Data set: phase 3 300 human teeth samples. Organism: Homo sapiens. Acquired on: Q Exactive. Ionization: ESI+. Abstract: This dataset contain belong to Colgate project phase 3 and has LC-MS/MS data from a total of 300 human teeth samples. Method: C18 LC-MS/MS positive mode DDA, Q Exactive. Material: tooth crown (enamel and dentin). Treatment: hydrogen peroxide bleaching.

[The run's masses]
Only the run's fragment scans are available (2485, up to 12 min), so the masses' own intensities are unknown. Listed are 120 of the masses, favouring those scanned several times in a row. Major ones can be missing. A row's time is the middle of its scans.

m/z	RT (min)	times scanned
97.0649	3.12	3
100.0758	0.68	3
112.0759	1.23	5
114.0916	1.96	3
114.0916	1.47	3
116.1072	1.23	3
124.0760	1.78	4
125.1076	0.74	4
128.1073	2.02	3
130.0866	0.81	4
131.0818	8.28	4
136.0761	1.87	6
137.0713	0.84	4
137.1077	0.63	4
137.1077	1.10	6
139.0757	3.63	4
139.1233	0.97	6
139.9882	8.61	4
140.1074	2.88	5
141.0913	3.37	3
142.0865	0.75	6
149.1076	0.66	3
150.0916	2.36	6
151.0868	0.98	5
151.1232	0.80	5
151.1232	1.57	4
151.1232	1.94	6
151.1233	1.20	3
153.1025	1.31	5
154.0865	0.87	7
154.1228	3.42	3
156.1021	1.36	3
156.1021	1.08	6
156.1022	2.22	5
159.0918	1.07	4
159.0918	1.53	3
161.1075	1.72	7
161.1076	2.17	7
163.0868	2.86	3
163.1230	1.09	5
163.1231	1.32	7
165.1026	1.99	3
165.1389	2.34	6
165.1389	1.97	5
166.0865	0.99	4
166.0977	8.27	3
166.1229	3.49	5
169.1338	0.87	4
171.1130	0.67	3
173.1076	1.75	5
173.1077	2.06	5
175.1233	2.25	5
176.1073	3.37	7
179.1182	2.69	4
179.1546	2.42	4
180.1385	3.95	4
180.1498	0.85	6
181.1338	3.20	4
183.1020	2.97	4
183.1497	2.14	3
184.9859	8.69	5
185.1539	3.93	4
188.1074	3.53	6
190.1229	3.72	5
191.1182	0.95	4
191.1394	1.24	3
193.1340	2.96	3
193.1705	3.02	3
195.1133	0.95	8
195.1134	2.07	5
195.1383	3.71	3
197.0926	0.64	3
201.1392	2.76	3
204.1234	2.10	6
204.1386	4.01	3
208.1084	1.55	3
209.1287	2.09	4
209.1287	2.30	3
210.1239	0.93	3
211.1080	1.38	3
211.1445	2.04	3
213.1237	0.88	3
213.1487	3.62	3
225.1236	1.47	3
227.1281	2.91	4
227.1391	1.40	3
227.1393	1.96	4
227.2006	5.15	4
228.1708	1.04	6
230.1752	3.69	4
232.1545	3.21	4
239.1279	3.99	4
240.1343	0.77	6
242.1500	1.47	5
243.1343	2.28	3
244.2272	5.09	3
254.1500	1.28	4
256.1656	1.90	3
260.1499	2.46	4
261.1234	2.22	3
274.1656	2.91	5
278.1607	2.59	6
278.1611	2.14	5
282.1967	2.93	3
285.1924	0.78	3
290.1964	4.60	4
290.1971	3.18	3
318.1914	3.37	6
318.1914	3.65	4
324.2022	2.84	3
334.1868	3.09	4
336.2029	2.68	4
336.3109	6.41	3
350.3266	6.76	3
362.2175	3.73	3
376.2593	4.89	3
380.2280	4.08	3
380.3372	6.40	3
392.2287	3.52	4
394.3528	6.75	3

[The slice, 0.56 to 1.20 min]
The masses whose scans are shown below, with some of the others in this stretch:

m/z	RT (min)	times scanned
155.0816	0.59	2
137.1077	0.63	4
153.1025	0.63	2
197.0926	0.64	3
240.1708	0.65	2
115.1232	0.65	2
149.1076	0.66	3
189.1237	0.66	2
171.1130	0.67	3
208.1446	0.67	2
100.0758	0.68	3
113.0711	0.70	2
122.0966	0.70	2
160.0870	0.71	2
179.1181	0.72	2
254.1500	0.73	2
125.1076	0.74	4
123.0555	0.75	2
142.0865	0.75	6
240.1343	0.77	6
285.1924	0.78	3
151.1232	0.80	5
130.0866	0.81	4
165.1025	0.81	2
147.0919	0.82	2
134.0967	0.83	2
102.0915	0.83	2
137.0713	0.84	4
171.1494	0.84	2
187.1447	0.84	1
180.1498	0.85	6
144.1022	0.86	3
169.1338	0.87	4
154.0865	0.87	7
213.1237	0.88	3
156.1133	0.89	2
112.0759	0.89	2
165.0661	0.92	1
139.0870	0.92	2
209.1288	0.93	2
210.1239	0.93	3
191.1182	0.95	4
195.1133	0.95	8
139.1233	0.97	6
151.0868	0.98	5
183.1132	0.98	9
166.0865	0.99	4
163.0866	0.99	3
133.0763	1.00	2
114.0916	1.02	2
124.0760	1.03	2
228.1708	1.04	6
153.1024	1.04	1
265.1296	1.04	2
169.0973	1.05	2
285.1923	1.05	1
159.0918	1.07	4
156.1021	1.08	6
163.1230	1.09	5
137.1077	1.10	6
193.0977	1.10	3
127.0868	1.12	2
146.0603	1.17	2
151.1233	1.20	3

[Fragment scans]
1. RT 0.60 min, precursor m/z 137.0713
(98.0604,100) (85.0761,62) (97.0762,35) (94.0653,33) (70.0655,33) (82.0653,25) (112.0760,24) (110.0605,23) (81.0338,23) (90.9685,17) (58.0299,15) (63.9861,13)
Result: Tentative composition C7H9N2O+. Confidence 0.77.
Assigned peaks:
  m/z 70.0655 C4H8N+ (C3HNO lost)
  m/z 81.0338 C5H5O+ (C2H4N2 lost)
  m/z 82.0653 C5H8N+ (C2HNO lost)
  m/z 94.0653 C6H8N+ (HNCO lost)
  m/z 98.0604 C5H8NO+ (C2HN lost)
  m/z 110.0605 C6H8NO+ (HCN lost)

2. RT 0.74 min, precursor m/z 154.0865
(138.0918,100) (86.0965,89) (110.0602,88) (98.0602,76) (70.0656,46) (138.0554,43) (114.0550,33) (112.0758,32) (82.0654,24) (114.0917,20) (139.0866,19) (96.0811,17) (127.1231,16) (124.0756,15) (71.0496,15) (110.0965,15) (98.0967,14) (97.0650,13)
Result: Tentative composition C8H12NO2+. Confidence 0.89.
Assigned peaks:
  m/z 70.0656 C4H8N+ (C4H4O2 lost)
  m/z 71.0496 C4H7O+ (C4H5NO lost)
  m/z 82.0654 C5H8N+ (C3H4O2 lost)
  m/z 96.0811 C6H10N+ (C2H2O2 lost)
  m/z 97.0650 C6H9O+ (C2H3NO lost)
  m/z 98.0602 C5H8NO+ (C3H4O lost)
  m/z 98.0967 C6H12N+ (C2O2 lost)
  m/z 110.0602 C6H8NO+ (C2H4O lost)
  m/z 110.0965 C7H12N+ (CO2 lost)
  m/z 112.0758 C6H10NO+ (C2H2O lost)
  m/z 114.0550 C5H8NO2+ (C3H4 lost)
  m/z 124.0756 C7H10NO+ (CH2O lost)
  m/z 138.0554 C7H8NO2+ (CH4 lost)

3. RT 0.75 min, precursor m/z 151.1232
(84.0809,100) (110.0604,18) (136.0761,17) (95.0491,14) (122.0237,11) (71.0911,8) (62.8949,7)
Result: Tentative composition C9H15N2+. Confidence 0.80.
Assigned peaks:
  m/z 84.0809 C5H10N+ (C4H5N lost)

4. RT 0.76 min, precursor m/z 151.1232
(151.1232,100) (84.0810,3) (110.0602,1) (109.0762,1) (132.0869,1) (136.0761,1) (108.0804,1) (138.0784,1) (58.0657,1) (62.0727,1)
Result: Tentative composition C9H15N2+. Confidence 0.80.
Assigned peaks:
  m/z 58.0657 C3H8N+ (C6H7N lost)
  m/z 84.0810 C5H10N+ (C4H5N lost)
  m/z 108.0804 C7H10N+ (C2H5N lost)
  m/z 109.0762 C6H9N2+ (C3H6 lost)
  m/z 151.1232 C9H15N2+ precursor
Ranked candidates for C9H14N2 [M+H]+:
  6-iminonona-1,4,7-trien-4-amine, C=CCC(N)=CC(=N)C=CC 16%
  1-cyclopropyl-2,3-dimethylidenepiperazine, C=C1NCCN(C2CC2)C1=C 9%
  none of these 75%

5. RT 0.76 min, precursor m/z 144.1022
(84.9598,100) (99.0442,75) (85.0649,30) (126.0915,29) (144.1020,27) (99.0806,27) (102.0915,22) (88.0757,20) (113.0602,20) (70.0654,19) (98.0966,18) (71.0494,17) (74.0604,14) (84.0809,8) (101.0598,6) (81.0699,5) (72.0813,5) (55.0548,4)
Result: Composition C7H14NO2+; not identified further. Confidence 0.96.
Assigned peaks:
  m/z 55.0548 C4H7+ (C3H7NO2 lost)
  m/z 70.0654 C4H8N+ (C3H6O2 lost)
  m/z 71.0494 C4H7O+ (C3H7NO lost)
  m/z 72.0813 C4H10N+ (C3H4O2 lost)
  m/z 74.0604 C3H8NO+ (C4H6O lost)
  m/z 81.0699 C6H9+ (CH5NO2 lost)
  m/z 84.0809 C5H10N+ (C2H4O2 lost)
  m/z 85.0649 C5H9O+ (C2H5NO lost)
  m/z 88.0757 C4H10NO+ (C3H4O lost)
  m/z 98.0966 C6H12N+ (CH2O2 lost)
  m/z 99.0442 C5H7O2+ (C2H7N lost)
  m/z 99.0806 C6H11O+ (CH3NO lost)
  m/z 101.0598 C5H9O2+ (C2H5N lost)
  m/z 102.0915 C5H12NO+ (C2H2O lost)
  m/z 113.0602 C6H9O2+ (CH5N lost)
  m/z 126.0915 C7H12NO+ (H2O lost)
  m/z 144.1020 C7H14NO2+ precursor

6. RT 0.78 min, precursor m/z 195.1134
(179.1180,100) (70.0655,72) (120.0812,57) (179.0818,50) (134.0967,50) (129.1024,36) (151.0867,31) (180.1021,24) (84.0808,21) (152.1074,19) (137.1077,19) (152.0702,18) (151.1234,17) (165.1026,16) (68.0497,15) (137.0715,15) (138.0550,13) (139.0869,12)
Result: Tentative composition C10H15N2O2+. Confidence 0.78.
Assigned peaks:
  m/z 68.0497 C4H6N+
  m/z 70.0655 C4H8N+
  m/z 84.0808 C5H10N+
  m/z 120.0812 C8H10N+ (C2H5NO2 lost)
  m/z 129.1024 C6H13N2O+ (C4H2O lost)
  m/z 134.0967 C9H12N+ (CH3NO2 lost)
  m/z 137.0715 C7H9N2O+ (C3H6O lost)
  m/z 137.1077 C8H13N2+ (C2H2O2 lost)
  m/z 138.0550 C7H8NO2+ (C3H7N lost)
  m/z 139.0869 C7H11N2O+ (C3H4O lost)
  m/z 151.0867 C8H11N2O+ (C2H4O lost)
  m/z 151.1234 C9H15N2+ (CO2 lost)
  m/z 152.0702 C8H10NO2+ (C2H5N lost)
  m/z 152.1074 C9H14NO+ (HNCO lost)
  m/z 165.1026 C9H13N2O+ (CH2O lost)
  m/z 179.0818 C9H11N2O2+ (CH4 lost)

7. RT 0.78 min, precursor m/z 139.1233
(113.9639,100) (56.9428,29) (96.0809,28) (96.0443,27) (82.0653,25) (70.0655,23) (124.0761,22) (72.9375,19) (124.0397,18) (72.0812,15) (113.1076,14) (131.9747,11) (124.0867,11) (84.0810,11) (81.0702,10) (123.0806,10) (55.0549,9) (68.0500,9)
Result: Tentative composition C8H15N2+. This scan alone may not settle the call. Some main peaks are unassigned, so the spectrum may be mixed.

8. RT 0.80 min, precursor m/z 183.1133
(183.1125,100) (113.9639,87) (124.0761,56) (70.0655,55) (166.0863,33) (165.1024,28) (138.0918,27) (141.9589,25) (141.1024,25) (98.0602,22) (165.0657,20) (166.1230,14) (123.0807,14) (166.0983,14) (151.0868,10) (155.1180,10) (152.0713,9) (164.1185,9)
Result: Tentative composition C9H15N2O2+. This scan alone may not settle the call. Confidence 0.77.
Assigned peaks:
  m/z 70.0655 C4H8N+
  m/z 98.0602 C5H8NO+ (C4H7NO lost)
  m/z 123.0807 C8H11O+ (CH4N2O lost)
  m/z 124.0761 C7H10NO+ (C2H5NO lost)
  m/z 138.0918 C8H12NO+ (CH3NO lost)
  m/z 141.1024 C7H13N2O+ (C2H2O lost)
  m/z 151.0868 C8H11N2O+ (CH4O lost)
  m/z 152.0713 C8H10NO2+ (CH5N lost)
  m/z 155.1180 C8H15N2O+ (CO lost)
  m/z 165.1024 C9H13N2O+ (H2O lost)
  m/z 166.0863 C9H12NO2+ (NH3 lost)
  m/z 183.1125 C9H15N2O2+ precursor

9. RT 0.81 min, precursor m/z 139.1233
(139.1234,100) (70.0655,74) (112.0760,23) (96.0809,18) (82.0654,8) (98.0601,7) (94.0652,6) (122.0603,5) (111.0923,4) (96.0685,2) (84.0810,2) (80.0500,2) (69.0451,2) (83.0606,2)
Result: Tentative composition C8H15N2+. Confidence 0.77.
Assigned peaks:
  m/z 70.0655 C4H8N+ (C4H7N lost)
  m/z 82.0654 C5H8N+ (C3H7N lost)
  m/z 94.0652 C6H8N+ (C2H7N lost)
  m/z 96.0809 C6H10N+ (C2H5N lost)
  m/z 111.0923 C6H11N2+ (C2H4 lost)
  m/z 139.1234 C8H15N2+ precursor

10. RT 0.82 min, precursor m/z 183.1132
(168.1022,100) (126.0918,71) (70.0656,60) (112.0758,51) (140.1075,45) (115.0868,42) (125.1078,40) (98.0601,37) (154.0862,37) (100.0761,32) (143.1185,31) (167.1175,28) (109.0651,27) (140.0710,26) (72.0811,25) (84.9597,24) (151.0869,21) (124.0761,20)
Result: Tentative composition C9H15N2O2+. Confidence 0.76.
Assigned peaks:
  m/z 70.0656 C4H8N+
  m/z 72.0811 C4H10N+
  m/z 98.0601 C5H8NO+ (C4H7NO lost)
  m/z 100.0761 C5H10NO+ (C4H5NO lost)
  m/z 109.0651 C7H9O+ (C2H6N2O lost)
  m/z 112.0758 C6H10NO+ (C3H5NO lost)
  m/z 115.0868 C5H11N2O+ (C4H4O lost)
  m/z 124.0761 C7H10NO+ (C2H5NO lost)
  m/z 125.1078 C7H13N2+ (C2H2O2 lost)
  m/z 126.0918 C7H12NO+ (C2H3NO lost)
  m/z 140.0710 C7H10NO2+ (C2H5N lost)
  m/z 140.1075 C8H14NO+ (HNCO lost)
  m/z 151.0869 C8H11N2O+ (CH4O lost)
  m/z 154.0862 C8H12NO2+ (CH3N lost)

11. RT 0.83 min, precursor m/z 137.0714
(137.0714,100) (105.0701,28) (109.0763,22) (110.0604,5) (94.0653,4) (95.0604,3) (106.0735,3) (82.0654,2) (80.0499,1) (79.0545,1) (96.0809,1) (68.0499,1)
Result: Composition C7H9N2O+; not identified further. Confidence 0.98.
Assigned peaks:
  m/z 80.0499 C5H6N+ (C2H3NO lost)
  m/z 82.0654 C5H8N+ (C2HNO lost)
  m/z 94.0653 C6H8N+ (HNCO lost)
  m/z 95.0604 C5H7N2+ (C2H2O lost)
  m/z 109.0763 C6H9N2+ (CO lost)
  m/z 110.0604 C6H8NO+ (HCN lost)
  m/z 137.0714 C7H9N2O+ precursor

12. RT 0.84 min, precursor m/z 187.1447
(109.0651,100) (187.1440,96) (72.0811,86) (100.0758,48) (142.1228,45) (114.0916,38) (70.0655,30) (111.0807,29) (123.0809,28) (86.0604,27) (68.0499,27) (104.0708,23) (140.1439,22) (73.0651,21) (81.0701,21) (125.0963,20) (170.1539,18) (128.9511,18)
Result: Tentative composition C9H19N2O2+. Confidence 0.82.
Assigned peaks:
  m/z 68.0499 C4H6N+
  m/z 70.0655 C4H8N+
  m/z 72.0811 C4H10N+
  m/z 73.0651 C4H9O+
  m/z 81.0701 C6H9+
  m/z 86.0604 C4H8NO+
  m/z 100.0758 C5H10NO+ (C4H9NO lost)
  m/z 104.0708 C4H10NO2+ (C5H9N lost)
  m/z 109.0651 C7H9O+
  m/z 111.0807 C7H11O+ (C2H8N2O lost)
  m/z 114.0916 C6H12NO+ (C3H7NO lost)
  m/z 123.0809 C8H11O+
  m/z 125.0963 C8H13O+ (CH6N2O lost)
  m/z 142.1228 C8H16NO+ (CH3NO lost)
  m/z 187.1440 C9H19N2O2+ precursor

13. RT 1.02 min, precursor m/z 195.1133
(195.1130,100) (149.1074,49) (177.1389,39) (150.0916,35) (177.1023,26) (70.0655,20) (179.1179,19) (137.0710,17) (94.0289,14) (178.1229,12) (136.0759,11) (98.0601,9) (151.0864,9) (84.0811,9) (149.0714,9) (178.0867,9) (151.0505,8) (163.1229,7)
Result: Composition C10H15N2O2+; not identified further. Confidence 0.91.
Assigned peaks:
  m/z 70.0655 C4H8N+
  m/z 84.0811 C5H10N+
  m/z 94.0289 C5H4NO+
  m/z 98.0601 C5H8NO+ (C5H7NO lost)
  m/z 136.0759 C8H10NO+ (C2H5NO lost)
  m/z 137.0710 C7H9N2O+ (C3H6O lost)
  m/z 149.0714 C8H9N2O+ (C2H6O lost)
  m/z 149.1074 C9H13N2+ (CH2O2 lost)
  m/z 150.0916 C9H12NO+ (CH3NO lost)
  m/z 151.0505 C7H7N2O2+ (C3H8 lost)
  m/z 151.0864 C8H11N2O+ (C2H4O lost)
  m/z 177.1023 C10H13N2O+ (H2O lost)
  m/z 178.0867 C10H12NO2+ (NH3 lost)
  m/z 195.1130 C10H15N2O2+ precursor

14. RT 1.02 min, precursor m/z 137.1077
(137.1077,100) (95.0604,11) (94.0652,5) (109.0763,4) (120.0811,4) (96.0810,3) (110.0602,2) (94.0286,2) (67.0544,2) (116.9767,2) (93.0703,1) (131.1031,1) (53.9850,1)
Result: Composition C8H13N2+; not identified further. May be an in-source fragment. Confidence 1.00.
Assigned peaks:
  m/z 67.0544 C5H7+ (C3H6N2 lost)
  m/z 93.0703 C7H9+ (CH4N2 lost)
  m/z 94.0652 C6H8N+ (C2H5N lost)
  m/z 95.0604 C5H7N2+ (C3H6 lost)
  m/z 96.0810 C6H10N+ (C2H3N lost)
  m/z 109.0763 C6H9N2+ (C2H4 lost)
  m/z 120.0811 C8H10N+ (NH3 lost)
  m/z 137.1077 C8H13N2+ precursor

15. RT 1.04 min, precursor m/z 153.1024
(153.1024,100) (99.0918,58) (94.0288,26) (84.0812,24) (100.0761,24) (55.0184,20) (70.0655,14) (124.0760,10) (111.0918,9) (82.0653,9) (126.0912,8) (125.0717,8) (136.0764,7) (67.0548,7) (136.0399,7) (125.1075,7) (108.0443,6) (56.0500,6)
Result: Composition C8H13N2O+; not identified further. Confidence 0.96.
Assigned peaks:
  m/z 55.0184 C3H3O+ (C5H10N2 lost)
  m/z 56.0500 C3H6N+ (C5H7NO lost)
  m/z 67.0548 C5H7+ (C3H6N2O lost)
  m/z 70.0655 C4H8N+ (C4H5NO lost)
  m/z 82.0653 C5H8N+ (C3H5NO lost)
  m/z 84.0812 C5H10N+ (C3H3NO lost)
  m/z 94.0288 C5H4NO+ (C3H9N lost)
  m/z 99.0918 C5H11N2+ (C3H2O lost)
  m/z 100.0761 C5H10NO+ (C3H3N lost)
  m/z 108.0443 C6H6NO+ (C2H7N lost)
  m/z 111.0918 C6H11N2+ (C2H2O lost)
  m/z 124.0760 C7H10NO+ (CH3N lost)
  m/z 125.0717 C6H9N2O+ (C2H4 lost)
  m/z 125.1075 C7H13N2+ (CO lost)
  m/z 126.0912 C7H12NO+ (HCN lost)
  m/z 136.0764 C8H10NO+ (NH3 lost)
  m/z 153.1024 C8H13N2O+ precursor

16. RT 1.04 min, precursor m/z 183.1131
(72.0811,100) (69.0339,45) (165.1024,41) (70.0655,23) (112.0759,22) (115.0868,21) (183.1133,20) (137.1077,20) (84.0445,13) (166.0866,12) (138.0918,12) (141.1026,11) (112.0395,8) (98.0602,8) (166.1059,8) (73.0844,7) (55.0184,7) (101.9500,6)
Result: Composition C9H15N2O2+; not identified further. Confidence 0.99.
Assigned peaks:
  m/z 55.0184 C3H3O+
  m/z 69.0339 C4H5O+
  m/z 70.0655 C4H8N+
  m/z 72.0811 C4H10N+
  m/z 84.0445 C4H6NO+ (C5H9NO lost)
  m/z 98.0602 C5H8NO+ (C4H7NO lost)
  m/z 112.0395 C5H6NO2+ (C4H9N lost)
  m/z 112.0759 C6H10NO+ (C3H5NO lost)
  m/z 115.0868 C5H11N2O+ (C4H4O lost)
  m/z 137.1077 C8H13N2+ (CH2O2 lost)
  m/z 138.0918 C8H12NO+ (CH3NO lost)
  m/z 141.1026 C7H13N2O+ (C2H2O lost)
  m/z 165.1024 C9H13N2O+ (H2O lost)
  m/z 166.0866 C9H12NO2+ (NH3 lost)
  m/z 183.1133 C9H15N2O2+ precursor

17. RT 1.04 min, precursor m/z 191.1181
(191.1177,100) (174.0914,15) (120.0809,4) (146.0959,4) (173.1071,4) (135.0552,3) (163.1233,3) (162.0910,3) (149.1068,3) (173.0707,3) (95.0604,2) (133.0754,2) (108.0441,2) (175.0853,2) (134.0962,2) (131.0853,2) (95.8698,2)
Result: Composition C11H15N2O+; not identified further. Confidence 0.99.
Assigned peaks:
  m/z 95.0604 C5H7N2+ (C6H8O lost)
  m/z 108.0441 C6H6NO+ (C5H9N lost)
  m/z 120.0809 C8H10N+ (C3H5NO lost)
  m/z 131.0853 C10H11+ (CH4N2O lost)
  m/z 133.0754 C8H9N2+ (C3H6O lost)
  m/z 134.0962 C9H12N+ (C2H3NO lost)
  m/z 135.0552 C7H7N2O+ (C4H8 lost)
  m/z 146.0959 C10H12N+ (CH3NO lost)
  m/z 149.1068 C9H13N2+ (C2H2O lost)
  m/z 162.0910 C10H12NO+ (CH3N lost)
  m/z 163.1233 C10H15N2+ (CO lost)
  m/z 173.1071 C11H13N2+ (H2O lost)
  m/z 174.0914 C11H12NO+ (NH3 lost)
  m/z 191.1177 C11H15N2O+ precursor

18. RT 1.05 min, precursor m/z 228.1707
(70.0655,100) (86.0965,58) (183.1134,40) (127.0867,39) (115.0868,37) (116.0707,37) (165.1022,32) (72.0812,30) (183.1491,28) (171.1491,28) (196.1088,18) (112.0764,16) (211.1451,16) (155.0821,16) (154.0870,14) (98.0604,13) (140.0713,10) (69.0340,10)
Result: Tentative composition C11H22N3O2+. Confidence 0.52.
Assigned peaks:
  m/z 69.0340 C4H5O+
  m/z 70.0655 C4H8N+
  m/z 72.0812 C4H10N+
  m/z 86.0965 C5H12N+
  m/z 98.0604 C5H8NO+
  m/z 112.0764 C6H10NO+
  m/z 115.0868 C5H11N2O+
  m/z 116.0707 C5H10NO2+
  m/z 127.0867 C6H11N2O+
  m/z 140.0713 C7H10NO2+ (C4H12N2 lost)
  m/z 154.0870 C8H12NO2+ (C3H10N2 lost)
  m/z 155.0821 C7H11N2O2+ (C4H11N lost)
  m/z 165.1022 C9H13N2O+
  m/z 171.1491 C9H19N2O+ (C2H3NO lost)
  m/z 183.1134 C9H15N2O2+ (C2H7N lost)
  m/z 183.1491 C10H19N2O+ (CH3NO lost)
  m/z 211.1451 C11H19N2O2+ (NH3 lost)

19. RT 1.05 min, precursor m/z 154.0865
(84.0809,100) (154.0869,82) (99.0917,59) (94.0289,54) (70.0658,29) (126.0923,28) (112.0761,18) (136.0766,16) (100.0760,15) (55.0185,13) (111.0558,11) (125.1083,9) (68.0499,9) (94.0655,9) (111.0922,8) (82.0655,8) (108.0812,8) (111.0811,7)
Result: Composition C8H12NO2+; not identified further. Confidence 0.99.
Assigned peaks:
  m/z 55.0185 C3H3O+ (C5H9NO lost)
  m/z 68.0499 C4H6N+ (C4H6O2 lost)
  m/z 70.0658 C4H8N+ (C4H4O2 lost)
  m/z 82.0655 C5H8N+ (C3H4O2 lost)
  m/z 84.0809 C5H10N+ (C3H2O2 lost)
  m/z 94.0289 C5H4NO+ (C3H8O lost)
  m/z 94.0655 C6H8N+ (C2H4O2 lost)
  m/z 100.0760 C5H10NO+ (C3H2O lost)
  m/z 108.0812 C7H10N+ (CH2O2 lost)
  m/z 111.0811 C7H11O+ (HNCO lost)
  m/z 112.0761 C6H10NO+ (C2H2O lost)
  m/z 126.0923 C7H12NO+ (CO lost)
  m/z 136.0766 C8H10NO+ (H2O lost)
  m/z 154.0869 C8H12NO2+ precursor

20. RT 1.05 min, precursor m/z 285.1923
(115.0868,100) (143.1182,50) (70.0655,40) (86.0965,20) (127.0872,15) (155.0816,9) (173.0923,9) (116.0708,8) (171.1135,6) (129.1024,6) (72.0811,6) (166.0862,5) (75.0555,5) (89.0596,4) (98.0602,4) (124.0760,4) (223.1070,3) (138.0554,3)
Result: Tentative composition C13H25N4O3+. Confidence 0.55.
Assigned peaks:
  m/z 70.0655 C4H8N+
  m/z 72.0811 C4H10N+
  m/z 75.0555 C2H7N2O+
  m/z 86.0965 C5H12N+
  m/z 115.0868 C5H11N2O+
  m/z 116.0708 C5H10NO2+
  m/z 127.0872 C6H11N2O+
  m/z 129.1024 C6H13N2O+
  m/z 143.1182 C7H15N2O+
  m/z 155.0816 C7H11N2O2+
  m/z 166.0862 C9H12NO2+
  m/z 171.1135 C8H15N2O2+
  m/z 173.0923 C7H13N2O3+

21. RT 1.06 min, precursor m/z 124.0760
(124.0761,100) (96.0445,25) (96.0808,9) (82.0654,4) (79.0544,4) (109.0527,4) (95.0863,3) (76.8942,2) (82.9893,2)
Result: Composition C7H10NO+; not identified further. Confidence 0.99.
Assigned peaks:
  m/z 79.0544 C6H7+ (CH3NO lost)
  m/z 82.0654 C5H8N+ (C2H2O lost)
  m/z 96.0445 C5H6NO+ (C2H4 lost)
  m/z 96.0808 C6H10N+ (CO lost)
  m/z 109.0527 C6H7NO+•
  m/z 124.0761 C7H10NO+ precursor

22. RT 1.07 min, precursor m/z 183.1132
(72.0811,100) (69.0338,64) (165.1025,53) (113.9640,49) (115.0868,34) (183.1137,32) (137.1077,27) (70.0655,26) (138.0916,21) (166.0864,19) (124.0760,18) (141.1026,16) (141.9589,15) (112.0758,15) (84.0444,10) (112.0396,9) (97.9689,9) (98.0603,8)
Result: Composition C9H15N2O2+; not identified further. Confidence 0.99.
Assigned peaks:
  m/z 69.0338 C4H5O+
  m/z 70.0655 C4H8N+
  m/z 72.0811 C4H10N+
  m/z 84.0444 C4H6NO+ (C5H9NO lost)
  m/z 98.0603 C5H8NO+ (C4H7NO lost)
  m/z 112.0396 C5H6NO2+ (C4H9N lost)
  m/z 112.0758 C6H10NO+ (C3H5NO lost)
  m/z 115.0868 C5H11N2O+ (C4H4O lost)
  m/z 124.0760 C7H10NO+ (C2H5NO lost)
  m/z 137.1077 C8H13N2+ (CH2O2 lost)
  m/z 138.0916 C8H12NO+ (CH3NO lost)
  m/z 141.1026 C7H13N2O+ (C2H2O lost)
  m/z 165.1025 C9H13N2O+ (H2O lost)
  m/z 166.0864 C9H12NO2+ (NH3 lost)
  m/z 183.1137 C9H15N2O2+ precursor

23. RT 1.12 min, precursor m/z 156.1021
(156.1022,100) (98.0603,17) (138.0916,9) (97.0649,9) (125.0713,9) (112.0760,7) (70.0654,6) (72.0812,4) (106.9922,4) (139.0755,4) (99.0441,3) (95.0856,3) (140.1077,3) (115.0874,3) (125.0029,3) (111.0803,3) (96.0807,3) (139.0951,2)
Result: Composition C8H14NO2+; not identified further. Confidence 0.99.
Assigned peaks:
  m/z 70.0654 C4H8N+ (C4H6O2 lost)
  m/z 72.0812 C4H10N+ (C4H4O2 lost)
  m/z 95.0856 C7H11+ (CH3NO2 lost)
  m/z 96.0807 C6H10N+ (C2H4O2 lost)
  m/z 97.0649 C6H9O+ (C2H5NO lost)
  m/z 98.0603 C5H8NO+ (C3H6O lost)
  m/z 99.0441 C5H7O2+ (C3H7N lost)
  m/z 111.0803 C7H11O+ (CH3NO lost)
  m/z 112.0760 C6H10NO+ (C2H4O lost)
  m/z 138.0916 C8H12NO+ (H2O lost)
  m/z 139.0755 C8H11O2+ (NH3 lost)
  m/z 156.1022 C8H14NO2+ precursor

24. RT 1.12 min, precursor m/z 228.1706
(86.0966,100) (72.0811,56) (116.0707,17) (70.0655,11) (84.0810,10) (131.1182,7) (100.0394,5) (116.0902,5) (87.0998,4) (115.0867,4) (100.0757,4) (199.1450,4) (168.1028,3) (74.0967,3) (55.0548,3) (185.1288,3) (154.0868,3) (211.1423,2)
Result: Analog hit: Leucylproline | CC(C)CC(N)C(=O)N1CCCC1C(=O)O | [M+H]+ | delta -0.9840 | +HN -O. Ion C11H22N3O2+, neutral C11H21N3O2. The scaffold is a hypothesis.
Assigned peaks:
  m/z 55.0548 C4H7+
  m/z 70.0655 C4H8N+
  m/z 72.0811 C4H10N+
  m/z 84.0810 C5H10N+
  m/z 86.0966 C5H12N+
  m/z 115.0867 C5H11N2O+
  m/z 116.0707 C5H10NO2+
  m/z 131.1182 C6H15N2O+ (C5H7NO lost)

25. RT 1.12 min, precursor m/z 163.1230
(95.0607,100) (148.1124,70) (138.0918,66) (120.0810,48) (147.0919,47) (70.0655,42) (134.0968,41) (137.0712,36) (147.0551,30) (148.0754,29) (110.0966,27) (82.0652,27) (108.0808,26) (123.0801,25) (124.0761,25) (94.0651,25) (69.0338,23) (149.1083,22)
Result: Composition C10H15N2+; not identified further. Confidence 0.97.
Assigned peaks:
  m/z 70.0655 C4H8N+ (C6H7N lost)
  m/z 82.0652 C5H8N+ (C5H7N lost)
  m/z 94.0651 C6H8N+ (C4H7N lost)
  m/z 95.0607 C5H7N2+ (C5H8 lost)
  m/z 108.0808 C7H10N+ (C3H5N lost)
  m/z 110.0966 C7H12N+ (C3H3N lost)
  m/z 120.0810 C8H10N+ (C2H5N lost)
  m/z 134.0968 C9H12N+ (CH3N lost)
  m/z 147.0919 C9H11N2+ (CH4 lost)
  m/z 149.1083 C9H13N2+ (CH2 lost)

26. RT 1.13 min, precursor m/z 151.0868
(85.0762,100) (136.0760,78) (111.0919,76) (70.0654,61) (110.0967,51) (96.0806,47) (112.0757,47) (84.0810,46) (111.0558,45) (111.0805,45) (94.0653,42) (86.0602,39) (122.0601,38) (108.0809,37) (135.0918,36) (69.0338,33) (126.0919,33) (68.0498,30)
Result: Composition C8H11N2O+; not identified further. Confidence 1.00.
Assigned peaks:
  m/z 68.0498 C4H6N+ (C4H5NO lost)
  m/z 69.0338 C4H5O+ (C4H6N2 lost)
  m/z 70.0654 C4H8N+ (C4H3NO lost)
  m/z 84.0810 C5H10N+ (C3HNO lost)
  m/z 85.0762 C4H9N2+ (C4H2O lost)
  m/z 86.0602 C4H8NO+ (C4H3N lost)
  m/z 94.0653 C6H8N+ (C2H3NO lost)
  m/z 96.0806 C6H10N+ (C2HNO lost)
  m/z 108.0809 C7H10N+ (HNCO lost)
  m/z 111.0558 C5H7N2O+ (C3H4 lost)
  m/z 111.0805 C7H11O+ (CN2 lost)
  m/z 112.0757 C6H10NO+ (C2HN lost)
  m/z 122.0601 C7H8NO+ (CH3N lost)

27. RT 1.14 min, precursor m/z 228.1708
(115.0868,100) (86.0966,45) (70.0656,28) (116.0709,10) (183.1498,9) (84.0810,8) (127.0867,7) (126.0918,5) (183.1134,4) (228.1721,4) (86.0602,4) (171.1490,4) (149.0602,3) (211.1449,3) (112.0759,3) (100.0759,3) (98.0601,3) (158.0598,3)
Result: Composition C11H22N3O2+; not identified further. Confidence 0.97.
Assigned peaks:
  m/z 70.0656 C4H8N+
  m/z 84.0810 C5H10N+
  m/z 86.0966 C5H12N+
  m/z 115.0868 C5H11N2O+
  m/z 116.0709 C5H10NO2+
  m/z 126.0918 C7H12NO+
  m/z 127.0867 C6H11N2O+
  m/z 183.1134 C9H15N2O2+ (C2H7N lost)
  m/z 183.1498 C10H19N2O+ (CH3NO lost)
  m/z 228.1721 C11H22N3O2+ precursor

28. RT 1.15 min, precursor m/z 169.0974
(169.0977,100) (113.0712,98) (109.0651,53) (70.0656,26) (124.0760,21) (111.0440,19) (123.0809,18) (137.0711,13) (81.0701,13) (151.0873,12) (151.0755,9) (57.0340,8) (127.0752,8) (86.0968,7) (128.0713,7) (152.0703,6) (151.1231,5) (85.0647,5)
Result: Composition C8H13N2O2+; not identified further. Confidence 1.00.
Assigned peaks:
  m/z 57.0340 C3H5O+
  m/z 70.0656 C4H8N+ (C4H5NO2 lost)
  m/z 81.0701 C6H9+ (C2H4N2O2 lost)
  m/z 85.0647 C5H9O+ (C3H4N2O lost)
  m/z 86.0968 C5H12N+ (C3HNO2 lost)
  m/z 109.0651 C7H9O+ (CH4N2O lost)
  m/z 111.0440 C6H7O2+ (C2H6N2 lost)
  m/z 113.0712 C5H9N2O+ (C3H4O lost)
  m/z 124.0760 C7H10NO+ (CH3NO lost)
  m/z 127.0752 C7H11O2+ (CH2N2 lost)
  m/z 128.0713 C6H10NO2+ (C2H3N lost)
  m/z 137.0711 C7H9N2O+ (CH4O lost)
  m/z 151.0873 C8H11N2O+ (H2O lost)
  m/z 152.0703 C8H10NO2+ (NH3 lost)
  m/z 169.0977 C8H13N2O2+ precursor

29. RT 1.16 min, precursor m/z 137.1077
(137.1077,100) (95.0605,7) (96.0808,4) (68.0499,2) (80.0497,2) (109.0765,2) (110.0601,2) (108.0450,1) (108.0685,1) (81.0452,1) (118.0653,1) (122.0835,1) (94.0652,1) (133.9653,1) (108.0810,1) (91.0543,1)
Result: Composition C8H13N2+; not identified further. Confidence 1.00.
Assigned peaks:
  m/z 68.0499 C4H6N+ (C4H7N lost)
  m/z 80.0497 C5H6N+ (C3H7N lost)
  m/z 81.0452 C4H5N2+ (C4H8 lost)
  m/z 91.0543 C7H7+ (CH6N2 lost)
  m/z 94.0652 C6H8N+ (C2H5N lost)
  m/z 95.0605 C5H7N2+ (C3H6 lost)
  m/z 96.0808 C6H10N+ (C2H3N lost)
  m/z 108.0685 C6H8N2+•
  m/z 108.0810 C7H10N+ (CH3N lost)
  m/z 109.0765 C6H9N2+ (C2H4 lost)
  m/z 122.0835 C7H10N2+•
  m/z 137.1077 C8H13N2+ precursor

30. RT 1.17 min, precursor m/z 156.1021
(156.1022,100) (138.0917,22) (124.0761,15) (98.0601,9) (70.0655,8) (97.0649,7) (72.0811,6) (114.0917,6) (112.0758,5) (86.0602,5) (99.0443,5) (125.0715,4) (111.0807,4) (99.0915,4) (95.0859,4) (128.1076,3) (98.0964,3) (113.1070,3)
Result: Composition C8H14NO2+; not identified further. Confidence 1.00.
Assigned peaks:
  m/z 70.0655 C4H8N+ (C4H6O2 lost)
  m/z 72.0811 C4H10N+ (C4H4O2 lost)
  m/z 86.0602 C4H8NO+ (C4H6O lost)
  m/z 95.0859 C7H11+ (CH3NO2 lost)
  m/z 97.0649 C6H9O+ (C2H5NO lost)
  m/z 98.0601 C5H8NO+ (C3H6O lost)
  m/z 98.0964 C6H12N+ (C2H2O2 lost)
  m/z 99.0443 C5H7O2+ (C3H7N lost)
  m/z 111.0807 C7H11O+ (CH3NO lost)
  m/z 112.0758 C6H10NO+ (C2H4O lost)
  m/z 114.0917 C6H12NO+ (C2H2O lost)
  m/z 124.0761 C7H10NO+ (CH4O lost)
  m/z 128.1076 C7H14NO+ (CO lost)
  m/z 138.0917 C8H12NO+ (H2O lost)
  m/z 156.1022 C8H14NO2+ precursor

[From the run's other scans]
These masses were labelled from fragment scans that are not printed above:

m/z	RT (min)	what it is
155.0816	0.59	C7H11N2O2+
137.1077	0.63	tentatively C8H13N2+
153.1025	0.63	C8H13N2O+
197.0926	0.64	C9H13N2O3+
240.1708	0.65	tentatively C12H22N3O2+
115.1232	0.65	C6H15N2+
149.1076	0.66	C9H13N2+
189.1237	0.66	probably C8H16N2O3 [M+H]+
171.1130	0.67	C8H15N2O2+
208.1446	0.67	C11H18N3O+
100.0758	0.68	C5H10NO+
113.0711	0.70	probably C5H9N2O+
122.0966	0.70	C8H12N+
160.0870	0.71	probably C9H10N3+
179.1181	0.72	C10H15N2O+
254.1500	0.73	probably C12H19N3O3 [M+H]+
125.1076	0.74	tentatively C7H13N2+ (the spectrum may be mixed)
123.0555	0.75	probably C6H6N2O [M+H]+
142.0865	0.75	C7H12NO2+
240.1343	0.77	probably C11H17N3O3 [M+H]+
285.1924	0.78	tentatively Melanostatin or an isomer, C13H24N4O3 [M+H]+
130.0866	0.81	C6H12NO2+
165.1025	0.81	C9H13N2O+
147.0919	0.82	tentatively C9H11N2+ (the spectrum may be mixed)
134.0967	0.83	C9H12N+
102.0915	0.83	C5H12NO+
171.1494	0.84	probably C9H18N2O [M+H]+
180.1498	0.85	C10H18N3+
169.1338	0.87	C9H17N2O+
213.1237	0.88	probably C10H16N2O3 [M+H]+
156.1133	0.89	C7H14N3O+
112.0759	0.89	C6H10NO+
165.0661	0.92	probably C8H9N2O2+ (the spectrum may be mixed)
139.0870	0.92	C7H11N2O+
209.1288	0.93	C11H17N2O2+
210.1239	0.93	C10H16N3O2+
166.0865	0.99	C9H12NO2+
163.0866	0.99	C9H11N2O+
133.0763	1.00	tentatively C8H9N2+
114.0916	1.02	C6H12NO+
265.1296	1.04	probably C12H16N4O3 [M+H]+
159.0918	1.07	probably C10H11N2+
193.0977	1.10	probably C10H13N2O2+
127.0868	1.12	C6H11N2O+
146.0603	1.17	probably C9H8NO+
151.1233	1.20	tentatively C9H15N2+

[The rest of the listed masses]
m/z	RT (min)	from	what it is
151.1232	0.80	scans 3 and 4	tentatively C9H15N2+
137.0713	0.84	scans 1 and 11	tentatively C7H9N2O+
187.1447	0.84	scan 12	tentatively C9H19N2O2+
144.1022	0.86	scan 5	C7H14NO2+
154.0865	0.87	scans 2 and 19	tentatively C8H12NO2+
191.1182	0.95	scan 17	C11H15N2O+
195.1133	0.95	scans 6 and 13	tentatively C10H15N2O2+
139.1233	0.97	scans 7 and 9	tentatively C8H15N2+ (the spectrum may be mixed)
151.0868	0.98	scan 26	C8H11N2O+
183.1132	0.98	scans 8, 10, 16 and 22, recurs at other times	tentatively C9H15N2O2+ (perhaps background, or a peak's tail)
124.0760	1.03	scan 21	C7H10NO+
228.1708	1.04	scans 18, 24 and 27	probably C11H21N3O2 [M+H]+
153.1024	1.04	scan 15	C8H13N2O+
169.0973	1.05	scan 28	C8H13N2O2+
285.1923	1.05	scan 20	tentatively C13H25N4O3+
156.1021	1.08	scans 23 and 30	C8H14NO2+
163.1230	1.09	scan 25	C10H15N2+
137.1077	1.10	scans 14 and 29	C8H13N2+